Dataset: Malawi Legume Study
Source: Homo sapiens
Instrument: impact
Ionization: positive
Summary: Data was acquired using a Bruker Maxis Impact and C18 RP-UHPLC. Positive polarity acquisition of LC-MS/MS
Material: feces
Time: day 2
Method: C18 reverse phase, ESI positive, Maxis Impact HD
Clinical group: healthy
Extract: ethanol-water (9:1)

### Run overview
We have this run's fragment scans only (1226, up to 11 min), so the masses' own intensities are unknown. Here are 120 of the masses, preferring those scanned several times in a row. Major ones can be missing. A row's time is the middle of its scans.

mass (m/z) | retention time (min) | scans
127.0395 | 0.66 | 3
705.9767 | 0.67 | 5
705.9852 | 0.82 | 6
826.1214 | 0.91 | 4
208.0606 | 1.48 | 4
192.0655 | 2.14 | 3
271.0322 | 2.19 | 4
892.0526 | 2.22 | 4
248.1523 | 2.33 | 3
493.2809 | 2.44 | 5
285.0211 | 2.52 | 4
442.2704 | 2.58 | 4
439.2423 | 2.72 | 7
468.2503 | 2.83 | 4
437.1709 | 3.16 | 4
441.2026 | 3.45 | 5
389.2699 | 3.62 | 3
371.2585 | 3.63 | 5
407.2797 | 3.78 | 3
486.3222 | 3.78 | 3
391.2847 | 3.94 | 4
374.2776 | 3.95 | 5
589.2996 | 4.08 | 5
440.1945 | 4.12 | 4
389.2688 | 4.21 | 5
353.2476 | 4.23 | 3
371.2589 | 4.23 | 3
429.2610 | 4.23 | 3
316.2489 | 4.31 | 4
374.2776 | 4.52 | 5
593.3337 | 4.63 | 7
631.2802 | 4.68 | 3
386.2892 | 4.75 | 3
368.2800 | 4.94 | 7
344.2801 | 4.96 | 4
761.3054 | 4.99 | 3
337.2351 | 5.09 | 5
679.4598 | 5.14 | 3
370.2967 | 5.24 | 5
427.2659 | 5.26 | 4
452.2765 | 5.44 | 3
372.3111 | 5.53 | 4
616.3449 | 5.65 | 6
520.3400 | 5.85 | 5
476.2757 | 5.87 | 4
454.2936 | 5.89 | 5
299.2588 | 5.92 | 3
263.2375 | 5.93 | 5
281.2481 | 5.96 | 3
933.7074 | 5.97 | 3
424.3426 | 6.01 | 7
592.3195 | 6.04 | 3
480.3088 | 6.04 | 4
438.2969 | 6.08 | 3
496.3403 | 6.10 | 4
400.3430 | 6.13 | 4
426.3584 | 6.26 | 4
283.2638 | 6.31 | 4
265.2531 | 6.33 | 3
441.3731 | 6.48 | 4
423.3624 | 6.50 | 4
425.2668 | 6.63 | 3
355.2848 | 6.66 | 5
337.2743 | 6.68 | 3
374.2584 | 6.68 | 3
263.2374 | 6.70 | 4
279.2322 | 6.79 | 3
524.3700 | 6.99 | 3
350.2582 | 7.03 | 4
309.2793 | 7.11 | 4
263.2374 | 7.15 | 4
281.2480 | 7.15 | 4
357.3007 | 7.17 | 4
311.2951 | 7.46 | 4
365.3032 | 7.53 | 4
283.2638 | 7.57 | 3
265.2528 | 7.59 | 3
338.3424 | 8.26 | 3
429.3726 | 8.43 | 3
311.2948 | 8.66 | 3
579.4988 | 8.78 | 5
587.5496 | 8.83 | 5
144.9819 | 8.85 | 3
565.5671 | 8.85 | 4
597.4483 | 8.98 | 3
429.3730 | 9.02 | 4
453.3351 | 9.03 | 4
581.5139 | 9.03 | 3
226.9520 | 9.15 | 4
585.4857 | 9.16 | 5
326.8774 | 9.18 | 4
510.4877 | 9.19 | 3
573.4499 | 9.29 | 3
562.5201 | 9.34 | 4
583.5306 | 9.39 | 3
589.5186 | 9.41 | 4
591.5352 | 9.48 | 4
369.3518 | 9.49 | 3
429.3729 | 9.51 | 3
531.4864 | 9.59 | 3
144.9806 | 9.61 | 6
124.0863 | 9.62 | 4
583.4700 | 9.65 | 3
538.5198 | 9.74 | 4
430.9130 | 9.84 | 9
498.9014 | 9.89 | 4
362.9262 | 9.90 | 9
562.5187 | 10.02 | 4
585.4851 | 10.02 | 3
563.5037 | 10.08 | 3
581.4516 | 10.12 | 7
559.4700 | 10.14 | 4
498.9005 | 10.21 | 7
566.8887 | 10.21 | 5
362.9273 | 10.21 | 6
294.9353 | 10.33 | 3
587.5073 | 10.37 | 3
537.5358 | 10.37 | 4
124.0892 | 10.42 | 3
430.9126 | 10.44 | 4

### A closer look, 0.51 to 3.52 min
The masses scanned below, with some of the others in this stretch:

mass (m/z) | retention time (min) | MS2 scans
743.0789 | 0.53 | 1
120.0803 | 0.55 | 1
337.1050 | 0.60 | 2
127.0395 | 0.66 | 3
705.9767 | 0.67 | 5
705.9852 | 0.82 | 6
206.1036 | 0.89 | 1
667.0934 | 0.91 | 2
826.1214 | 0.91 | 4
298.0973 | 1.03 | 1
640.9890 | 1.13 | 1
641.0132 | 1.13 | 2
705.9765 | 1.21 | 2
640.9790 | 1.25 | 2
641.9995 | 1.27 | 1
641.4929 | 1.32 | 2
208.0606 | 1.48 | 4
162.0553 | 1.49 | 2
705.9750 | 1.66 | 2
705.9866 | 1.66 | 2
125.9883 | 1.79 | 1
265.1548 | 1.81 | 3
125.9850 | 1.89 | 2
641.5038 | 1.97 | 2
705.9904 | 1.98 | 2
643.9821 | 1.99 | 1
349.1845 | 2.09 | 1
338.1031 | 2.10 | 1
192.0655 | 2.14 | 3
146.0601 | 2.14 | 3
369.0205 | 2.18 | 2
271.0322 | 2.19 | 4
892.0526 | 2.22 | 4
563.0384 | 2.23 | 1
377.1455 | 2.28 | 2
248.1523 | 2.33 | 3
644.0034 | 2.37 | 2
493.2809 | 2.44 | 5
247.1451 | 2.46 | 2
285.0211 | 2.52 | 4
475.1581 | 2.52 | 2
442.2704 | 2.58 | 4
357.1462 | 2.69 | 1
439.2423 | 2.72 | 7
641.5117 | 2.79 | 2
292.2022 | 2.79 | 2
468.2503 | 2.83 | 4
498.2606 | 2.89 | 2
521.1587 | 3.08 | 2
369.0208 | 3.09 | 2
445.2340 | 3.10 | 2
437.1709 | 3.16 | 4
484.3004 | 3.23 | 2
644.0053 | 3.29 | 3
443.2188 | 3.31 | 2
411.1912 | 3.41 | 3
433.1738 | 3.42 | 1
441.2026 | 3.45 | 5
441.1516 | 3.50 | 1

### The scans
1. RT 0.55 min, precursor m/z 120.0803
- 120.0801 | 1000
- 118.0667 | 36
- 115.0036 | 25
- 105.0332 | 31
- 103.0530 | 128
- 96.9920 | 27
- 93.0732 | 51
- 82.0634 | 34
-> Composition C8H10N+; not identified further. This scan alone may not settle the call.

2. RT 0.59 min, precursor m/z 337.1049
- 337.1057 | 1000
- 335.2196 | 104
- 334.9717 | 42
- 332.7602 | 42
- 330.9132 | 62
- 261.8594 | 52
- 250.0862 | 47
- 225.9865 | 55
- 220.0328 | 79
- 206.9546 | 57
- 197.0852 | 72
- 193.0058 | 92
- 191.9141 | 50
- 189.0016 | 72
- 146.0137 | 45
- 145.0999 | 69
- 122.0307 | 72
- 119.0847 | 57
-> Composition C18H18NaO5+; not identified further. Another ion of the same compound would help confirm this.

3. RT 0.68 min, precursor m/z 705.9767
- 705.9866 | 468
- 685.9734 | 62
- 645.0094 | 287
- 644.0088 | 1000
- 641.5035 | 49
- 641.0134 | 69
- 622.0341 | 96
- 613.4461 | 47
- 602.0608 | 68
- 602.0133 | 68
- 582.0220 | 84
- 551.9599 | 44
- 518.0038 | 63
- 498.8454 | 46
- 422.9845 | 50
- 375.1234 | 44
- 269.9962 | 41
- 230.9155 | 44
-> C19H22FKNO20S2+ fits the precursor's mass; [M+K]+ of C19H22FNO20S2. Structure not assigned.
Peak formulas, by exact mass: 269.9962: C12H6FKNO3+; 582.0220: C16H21FNO17S2+; 602.0133: C15H21FNO19S2+; 602.0608: C19H21FNO20+; 622.0341: C18H21FNO20S+ (CHKS lost); 641.0134: C18H22FO20S2+ (CKN lost); 644.0088: C19H22FKO19S+•; 685.9734: C19H21KNO20S2+ (HF lost)

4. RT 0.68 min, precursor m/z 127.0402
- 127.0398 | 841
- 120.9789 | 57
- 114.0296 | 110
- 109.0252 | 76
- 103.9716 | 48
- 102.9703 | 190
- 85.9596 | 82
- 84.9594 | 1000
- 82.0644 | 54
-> Reads as inorganic or metal-containing ion. Estimated probability 0.80.

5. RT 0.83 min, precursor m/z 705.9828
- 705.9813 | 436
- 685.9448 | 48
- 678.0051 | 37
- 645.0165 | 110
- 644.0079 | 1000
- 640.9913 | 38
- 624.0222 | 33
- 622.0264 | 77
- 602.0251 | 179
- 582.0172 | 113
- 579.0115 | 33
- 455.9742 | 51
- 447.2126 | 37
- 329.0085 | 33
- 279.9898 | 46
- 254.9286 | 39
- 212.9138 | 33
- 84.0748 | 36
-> Best formula C19H22FNO20S2 as [M+K]+; not identified further.
Peak formulas, by exact mass: 622.0264: C19H21KNO20+ (HFS2 lost); 644.0079: C19H22FKO19S+•; 705.9813: C19H22FKNO20S2+ precursor

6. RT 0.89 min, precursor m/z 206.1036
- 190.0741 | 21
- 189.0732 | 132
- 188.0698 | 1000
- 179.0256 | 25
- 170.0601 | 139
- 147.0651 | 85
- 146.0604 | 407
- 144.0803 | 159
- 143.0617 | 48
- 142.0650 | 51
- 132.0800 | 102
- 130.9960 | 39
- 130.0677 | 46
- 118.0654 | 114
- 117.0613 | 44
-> Small ions: 144.0803 C10H10N+, 132.0800 C9H10N+.

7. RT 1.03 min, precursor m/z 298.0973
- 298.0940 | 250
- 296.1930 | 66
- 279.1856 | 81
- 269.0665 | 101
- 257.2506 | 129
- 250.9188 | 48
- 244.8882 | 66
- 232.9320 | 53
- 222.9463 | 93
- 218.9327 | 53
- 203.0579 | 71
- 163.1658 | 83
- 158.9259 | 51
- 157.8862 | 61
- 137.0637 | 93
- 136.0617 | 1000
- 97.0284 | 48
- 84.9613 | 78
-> Ion C11H16N5O3S+, likely [M+H]+ of C11H15N5O3S; structure open. Estimated probability 0.82.
Structure candidates for C11H15N5O3S [M+H]+, most likely first: 5'-methylthioadenosine, CSCC1OC(n2cnc3c(N)ncnc32)C(O)C1O 0.13; something else 0.87
Peak formulas, by exact mass: 97.0284: C5H5O2+; 136.0617: C5H6N5+; 298.0940: C11H16N5O3S+ precursor

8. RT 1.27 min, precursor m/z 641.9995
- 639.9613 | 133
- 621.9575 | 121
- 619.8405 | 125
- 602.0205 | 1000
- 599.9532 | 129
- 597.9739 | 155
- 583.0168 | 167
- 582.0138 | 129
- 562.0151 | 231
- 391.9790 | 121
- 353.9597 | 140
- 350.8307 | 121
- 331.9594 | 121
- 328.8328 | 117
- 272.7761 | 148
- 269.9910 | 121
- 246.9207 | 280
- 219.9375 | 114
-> Reads as inorganic or metal-containing ion. Estimated probability 0.65.

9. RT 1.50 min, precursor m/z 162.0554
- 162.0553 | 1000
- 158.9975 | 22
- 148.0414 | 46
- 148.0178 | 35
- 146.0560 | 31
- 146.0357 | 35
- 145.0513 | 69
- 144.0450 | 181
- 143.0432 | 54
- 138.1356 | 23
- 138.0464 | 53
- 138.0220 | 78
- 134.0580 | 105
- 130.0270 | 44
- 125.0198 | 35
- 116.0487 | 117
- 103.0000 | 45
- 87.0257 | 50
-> Composition C9H8NO2+; not identified further. May be an in-source fragment.

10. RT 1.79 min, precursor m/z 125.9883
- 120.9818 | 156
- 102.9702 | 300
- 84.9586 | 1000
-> Reads as inorganic or metal-containing ion. Estimated probability 0.80.

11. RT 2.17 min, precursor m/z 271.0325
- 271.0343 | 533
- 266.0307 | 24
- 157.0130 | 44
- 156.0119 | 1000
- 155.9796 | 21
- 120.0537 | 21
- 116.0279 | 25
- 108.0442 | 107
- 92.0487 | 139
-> C9H10N4O2S2, seen as [M+H]+. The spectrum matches sulfamethizole, c1cc(S(=O)(=O)Nc2nnc(C)s2)ccc1N (MSI level 2). (Benzenoids / Benzene and substituted derivatives).
Peak formulas, by exact mass: 92.0487: C6H6N+; 108.0442: C6H6NO+; 116.0279: C3H6N3S+; 156.0119: C6H6NO2S+; 271.0343: C9H11N4O2S2+ precursor

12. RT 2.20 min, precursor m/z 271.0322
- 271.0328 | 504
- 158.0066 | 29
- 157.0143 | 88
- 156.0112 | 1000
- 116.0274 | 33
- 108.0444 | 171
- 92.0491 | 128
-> [M+H]+, C9H10N4O2S2, Cc1nnc(NS(=O)(=O)c2ccc(N)cc2)s1, sulfamethizole [level 2] Isomers are not excluded. Class: Benzene and substituted derivatives.
Peak formulas, by exact mass: 92.0491: C6H6N+; 108.0444: C6H6NO+; 116.0274: C3H6N3S+; 156.0112: C6H6NO2S+; 271.0328: C9H11N4O2S2+ precursor

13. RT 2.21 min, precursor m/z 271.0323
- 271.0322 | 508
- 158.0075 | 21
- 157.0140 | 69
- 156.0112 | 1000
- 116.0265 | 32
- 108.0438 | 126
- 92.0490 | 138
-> Level 2: sulfamethizole | C9H10N4O2S2 | [M+H]+ | Cc1nnc(NS(=O)(=O)c2ccc(N)cc2)s1 Isomers are not excluded. (Benzenoids > Benzene and substituted derivatives).
Peak formulas, by exact mass: 92.0490: C6H6N+; 108.0438: C6H6NO+; 116.0265: C3H6N3S+; 156.0112: C6H6NO2S+; 271.0322: C9H11N4O2S2+ precursor

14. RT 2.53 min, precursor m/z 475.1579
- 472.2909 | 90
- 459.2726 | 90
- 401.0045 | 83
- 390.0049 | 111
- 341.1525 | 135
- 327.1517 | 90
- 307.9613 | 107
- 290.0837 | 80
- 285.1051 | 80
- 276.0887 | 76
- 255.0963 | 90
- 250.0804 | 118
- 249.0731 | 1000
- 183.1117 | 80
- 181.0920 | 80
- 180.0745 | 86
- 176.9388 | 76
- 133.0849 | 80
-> Composition C22H28NaO10+; not identified further. Estimated probability 0.93.
Peak formulas, by exact mass: 133.0849: C6H13O3+; 249.0731: C11H14NaO5+; 250.0804: C11H15NaO5+•

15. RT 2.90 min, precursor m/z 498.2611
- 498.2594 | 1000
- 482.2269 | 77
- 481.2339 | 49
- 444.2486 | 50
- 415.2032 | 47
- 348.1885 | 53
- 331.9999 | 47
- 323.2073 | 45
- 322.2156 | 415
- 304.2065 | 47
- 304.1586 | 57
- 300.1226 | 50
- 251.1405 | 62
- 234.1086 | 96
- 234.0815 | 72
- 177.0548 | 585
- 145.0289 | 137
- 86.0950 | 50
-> Likely Di-feruloyl-spermidine, COc1cc(C=CC(=O)NCCCCNCCCNC(=O)C=Cc2ccc(O)c(OC)c2)ccc1O or a close isomer (C27H35N3O6, [M+H]+). Estimated probability 0.83.
Structure candidates for C27H35N3O6 [M+H]+, most likely first: Di-feruloyl-spermidine, COc1cc(C=CC(=O)NCCCCNCCCNC(=O)C=Cc2ccc(O)c(OC)c2)ccc1O 0.32; COc1cc(C=CC(=O)NCCCN(CCCCN)C(=O)C=Cc2ccc(O)c(OC)c2)ccc1O 0.25; COc1cc(C=CC(=O)NCCCCN(CCCN)C(=O)C=Cc2ccc(O)c(OC)c2)ccc1O 0.07; something else 0.36
Peak formulas, by exact mass: 145.0289: C9H5O2+; 177.0548: C10H9O3+; 234.1086: C8H16N3O5+; 251.1405: C16H17N3+•; 300.1226: C17H18NO4+; 304.2065: C22H26N+; 322.2156: C22H28NO+; 444.2486: C24H34N3O5+ (C3H2O lost); 481.2339: C27H33N2O6+ (NH3 lost); 482.2269: C26H32N3O6+ (CH4 lost); 498.2594: C27H36N3O6+ precursor

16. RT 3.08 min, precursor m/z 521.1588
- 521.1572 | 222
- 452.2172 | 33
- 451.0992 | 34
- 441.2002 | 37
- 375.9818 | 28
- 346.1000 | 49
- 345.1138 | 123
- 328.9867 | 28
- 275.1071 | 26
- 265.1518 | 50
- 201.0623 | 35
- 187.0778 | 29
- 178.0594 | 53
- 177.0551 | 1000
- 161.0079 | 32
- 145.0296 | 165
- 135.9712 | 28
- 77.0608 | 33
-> Ion C24H29N2O9S+, likely [M+H]+ of C24H28N2O9S; structure open. This scan alone may not settle the call. Estimated probability 0.74.
Peak formulas, by exact mass: 177.0551: C10H9O3+; 345.1138: C19H21O4S+; 521.1572: C24H29N2O9S+ precursor

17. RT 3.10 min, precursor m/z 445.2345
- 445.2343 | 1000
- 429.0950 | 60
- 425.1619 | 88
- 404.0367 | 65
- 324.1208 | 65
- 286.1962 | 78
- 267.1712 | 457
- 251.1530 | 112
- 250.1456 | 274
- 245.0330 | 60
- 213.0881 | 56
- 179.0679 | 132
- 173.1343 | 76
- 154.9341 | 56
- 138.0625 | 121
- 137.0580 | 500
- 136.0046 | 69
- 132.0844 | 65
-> Tentative composition C24H33N2O6+.

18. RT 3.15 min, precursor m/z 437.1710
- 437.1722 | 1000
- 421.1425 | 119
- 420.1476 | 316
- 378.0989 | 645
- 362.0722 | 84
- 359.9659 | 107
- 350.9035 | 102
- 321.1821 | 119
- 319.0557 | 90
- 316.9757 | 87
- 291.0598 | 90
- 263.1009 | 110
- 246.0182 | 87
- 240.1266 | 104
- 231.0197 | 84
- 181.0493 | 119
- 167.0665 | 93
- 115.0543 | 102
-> Tentative composition C24H25N2O6+. This scan alone may not settle the call.

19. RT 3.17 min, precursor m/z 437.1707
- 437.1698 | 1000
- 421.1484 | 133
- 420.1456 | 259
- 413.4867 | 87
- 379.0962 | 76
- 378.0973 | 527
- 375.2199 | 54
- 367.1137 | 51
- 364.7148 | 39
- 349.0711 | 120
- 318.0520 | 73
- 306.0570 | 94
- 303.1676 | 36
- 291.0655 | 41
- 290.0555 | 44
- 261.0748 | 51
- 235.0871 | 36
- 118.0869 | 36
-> Tentative composition C24H25N2O6+. This scan alone may not settle the call. Estimated probability 0.72.
Peak formulas, by exact mass: 118.0869: C5H12NO2+; 261.0748: C14H13O5+; 291.0655: C18H11O4+; 318.0520: C19H10O5+•; 349.0711: C20H13O6+ (C4H12N2 lost); 378.0973: C21H16NO6+ (C3H9N lost); 437.1698: C24H25N2O6+ precursor

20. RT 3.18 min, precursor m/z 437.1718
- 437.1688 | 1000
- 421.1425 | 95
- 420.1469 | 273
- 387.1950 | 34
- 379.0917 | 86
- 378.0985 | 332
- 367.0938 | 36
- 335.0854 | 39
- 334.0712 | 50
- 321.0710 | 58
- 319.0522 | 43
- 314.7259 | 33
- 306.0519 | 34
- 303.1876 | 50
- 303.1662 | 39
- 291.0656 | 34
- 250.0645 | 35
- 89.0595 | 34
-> Tentative composition C24H25N2O6+. This scan alone may not settle the call.

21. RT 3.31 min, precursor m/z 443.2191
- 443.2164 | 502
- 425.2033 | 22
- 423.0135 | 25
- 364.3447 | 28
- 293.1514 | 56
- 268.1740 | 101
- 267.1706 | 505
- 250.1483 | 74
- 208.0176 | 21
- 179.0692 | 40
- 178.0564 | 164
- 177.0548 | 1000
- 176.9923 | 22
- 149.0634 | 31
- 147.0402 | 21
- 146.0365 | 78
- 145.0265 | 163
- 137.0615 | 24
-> Composition C24H31N2O6+; not identified further. Estimated probability 0.95. Class: Cinnamic acids and derivatives.
Peak formulas, by exact mass: 177.0548: C10H9O3+; 267.1706: C14H23N2O3+; 443.2164: C24H31N2O6+ precursor

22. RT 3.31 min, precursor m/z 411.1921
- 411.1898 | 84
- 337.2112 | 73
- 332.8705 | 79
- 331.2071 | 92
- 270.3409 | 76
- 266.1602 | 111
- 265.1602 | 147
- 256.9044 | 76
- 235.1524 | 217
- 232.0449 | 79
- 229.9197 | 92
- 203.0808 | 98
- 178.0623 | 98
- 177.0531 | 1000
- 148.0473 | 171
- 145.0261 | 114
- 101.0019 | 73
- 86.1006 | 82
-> Ion C23H27N2O5+, likely [M+H]+ of C23H26N2O5; structure open.

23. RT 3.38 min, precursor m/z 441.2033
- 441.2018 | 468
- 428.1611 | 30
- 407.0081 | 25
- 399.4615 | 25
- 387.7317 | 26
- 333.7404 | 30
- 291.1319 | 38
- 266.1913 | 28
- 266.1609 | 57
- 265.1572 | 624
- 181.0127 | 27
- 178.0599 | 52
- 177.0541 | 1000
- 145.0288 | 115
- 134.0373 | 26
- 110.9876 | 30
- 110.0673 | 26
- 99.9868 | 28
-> Ion C24H29N2O6+, likely [M+H]+ of C24H28N2O6; structure open. Estimated probability 0.94. Class: Cinnamic acids and derivatives.
Peak formulas, by exact mass: 145.0288: C9H5O2+; 177.0541: C10H9O3+; 265.1572: C19H21O+; 441.2018: C24H29N2O6+ precursor

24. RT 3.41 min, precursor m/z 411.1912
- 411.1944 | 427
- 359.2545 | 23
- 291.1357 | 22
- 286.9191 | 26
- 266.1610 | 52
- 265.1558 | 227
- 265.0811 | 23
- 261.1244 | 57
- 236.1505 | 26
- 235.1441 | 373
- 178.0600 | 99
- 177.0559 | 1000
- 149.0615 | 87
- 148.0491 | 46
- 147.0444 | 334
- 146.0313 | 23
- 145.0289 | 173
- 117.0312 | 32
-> Ion C23H27N2O5+, likely [M+H]+ of C23H26N2O5; structure open. This scan alone may not settle the call. Estimated probability 0.91.
Structure candidates for C23H26N2O5 [M+H]+, most likely first: COc1cc(C=CC(=O)NCCCCNC(=O)C=Cc2ccc(O)cc2)ccc1O 0.35; Coumaroyl feruloylputrescine, COc1cc(C=CC(=O)N(CCCCN)C(=O)C=Cc2ccc(O)cc2)ccc1O 0.03; something else 0.62
Peak formulas, by exact mass: 145.0289: C9H5O2+; 147.0444: C9H7O2+; 177.0559: C13H7N+•; 235.1441: C13H19N2O2+; 411.1944: C23H27N2O5+ precursor

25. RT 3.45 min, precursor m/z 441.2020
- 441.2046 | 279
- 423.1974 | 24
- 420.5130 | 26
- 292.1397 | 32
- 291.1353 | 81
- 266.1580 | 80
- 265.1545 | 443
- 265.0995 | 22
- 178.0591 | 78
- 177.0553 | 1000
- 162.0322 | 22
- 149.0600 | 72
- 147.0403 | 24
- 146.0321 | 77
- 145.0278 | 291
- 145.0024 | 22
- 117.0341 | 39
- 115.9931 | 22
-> Composition C24H29N2O6+; not identified further. This scan alone may not settle the call.

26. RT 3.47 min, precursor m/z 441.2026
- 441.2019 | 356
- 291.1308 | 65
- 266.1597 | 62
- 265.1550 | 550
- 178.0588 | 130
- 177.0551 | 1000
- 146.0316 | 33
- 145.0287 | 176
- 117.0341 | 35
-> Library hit: Diferuloyl putrescine; C24H28N2O6; [M+H]+; COc1cc(C=CC(=O)NCCCCNC(=O)C=Cc2ccc(O)c(OC)c2)ccc1O. Class: Phenols.
Peak formulas, by exact mass: 117.0341: C8H5O+; 145.0287: C9H5O2+; 177.0551: C10H9O3+ feruloyl acylium; 265.1550: C14H21N2O3+; 441.2019: C24H29N2O6+ precursor

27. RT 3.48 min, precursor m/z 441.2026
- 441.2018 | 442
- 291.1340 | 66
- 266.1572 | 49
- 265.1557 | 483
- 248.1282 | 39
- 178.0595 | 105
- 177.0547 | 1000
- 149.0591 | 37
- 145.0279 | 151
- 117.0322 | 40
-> Neutral formula C24H28N2O6 ([M+H]+); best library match Diferuloyl putrescine, SMILES COc1cc(C=CC(=O)NCCCCNC(=O)C=Cc2ccc(O)c(OC)c2)ccc1O. Isomers are not excluded. (Benzenoids / Phenols).
Peak formulas, by exact mass: 117.0322: C8H5O+; 145.0279: C9H5O2+; 149.0591: C9H9O2+; 177.0547: C10H9O3+ feruloyl acylium; 248.1282: C14H18NO3+; 291.1340: C15H19N2O4+; 441.2018: C24H29N2O6+ precursor

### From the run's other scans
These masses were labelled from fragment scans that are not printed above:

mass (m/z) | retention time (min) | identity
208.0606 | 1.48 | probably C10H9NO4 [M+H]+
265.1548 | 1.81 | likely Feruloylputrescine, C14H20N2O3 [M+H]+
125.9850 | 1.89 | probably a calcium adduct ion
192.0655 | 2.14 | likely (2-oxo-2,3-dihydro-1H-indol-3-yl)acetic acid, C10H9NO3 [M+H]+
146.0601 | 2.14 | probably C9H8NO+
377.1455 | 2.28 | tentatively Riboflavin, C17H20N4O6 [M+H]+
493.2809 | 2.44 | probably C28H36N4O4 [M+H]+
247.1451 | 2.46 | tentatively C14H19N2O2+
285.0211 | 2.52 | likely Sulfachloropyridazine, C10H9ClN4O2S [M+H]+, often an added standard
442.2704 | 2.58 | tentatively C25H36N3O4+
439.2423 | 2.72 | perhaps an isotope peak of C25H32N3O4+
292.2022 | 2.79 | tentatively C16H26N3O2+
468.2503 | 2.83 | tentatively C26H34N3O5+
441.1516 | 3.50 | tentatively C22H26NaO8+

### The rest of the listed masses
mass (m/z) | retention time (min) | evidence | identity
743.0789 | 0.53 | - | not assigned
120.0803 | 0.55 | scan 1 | probably C8H10N+
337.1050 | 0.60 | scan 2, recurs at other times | probably C18H18NaO5+ (perhaps background, or a peak's tail)
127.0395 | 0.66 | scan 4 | probably an inorganic or metal-containing ion
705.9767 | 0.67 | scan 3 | probably C19H22FNO20S2 [M+K]+
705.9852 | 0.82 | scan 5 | probably C19H22FNO20S2 [M+K]+
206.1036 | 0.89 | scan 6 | not assigned
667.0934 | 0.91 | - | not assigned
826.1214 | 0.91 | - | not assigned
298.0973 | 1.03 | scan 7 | probably C11H15N5O3S [M+H]+
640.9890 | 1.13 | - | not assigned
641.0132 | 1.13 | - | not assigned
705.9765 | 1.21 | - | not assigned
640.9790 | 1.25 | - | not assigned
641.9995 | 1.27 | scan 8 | probably an inorganic or metal-containing ion
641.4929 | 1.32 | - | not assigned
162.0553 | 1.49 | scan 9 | probably C9H8NO2+
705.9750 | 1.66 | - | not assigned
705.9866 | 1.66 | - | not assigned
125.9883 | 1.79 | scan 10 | probably an inorganic or metal-containing ion
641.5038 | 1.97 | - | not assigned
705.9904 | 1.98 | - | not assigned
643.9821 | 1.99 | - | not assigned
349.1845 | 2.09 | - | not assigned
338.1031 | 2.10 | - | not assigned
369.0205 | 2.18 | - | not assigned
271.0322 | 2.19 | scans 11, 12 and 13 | putatively sulfamethizole, C9H10N4O2S2 [M+H]+, often an added standard
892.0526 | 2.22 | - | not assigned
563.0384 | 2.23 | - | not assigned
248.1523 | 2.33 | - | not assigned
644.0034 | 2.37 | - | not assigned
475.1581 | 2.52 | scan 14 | C22H28NaO10+
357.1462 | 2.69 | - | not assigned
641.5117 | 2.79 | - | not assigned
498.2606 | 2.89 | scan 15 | likely Di-feruloyl-spermidine or an isomer, C27H35N3O6 [M+H]+
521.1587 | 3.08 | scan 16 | probably C24H28N2O9S [M+H]+
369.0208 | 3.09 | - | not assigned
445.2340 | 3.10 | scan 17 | tentatively C24H33N2O6+
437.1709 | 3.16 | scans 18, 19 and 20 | tentatively C24H25N2O6+
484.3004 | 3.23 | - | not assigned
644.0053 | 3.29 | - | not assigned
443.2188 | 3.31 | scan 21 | C24H31N2O6+
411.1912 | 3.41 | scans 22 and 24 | probably C23H26N2O5 [M+H]+
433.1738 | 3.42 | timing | probably [M+Na]+ of the molecule that gives 411.1912 (C23H26N2O5)
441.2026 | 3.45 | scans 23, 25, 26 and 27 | putatively Diferuloyl putrescine, C24H28N2O6 [M+H]+

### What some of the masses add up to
- At 3.41 min, 2 masses probably come from one molecule, C23H26N2O5: 411.1912 [M+H]+ and 433.1738 [M+Na]+.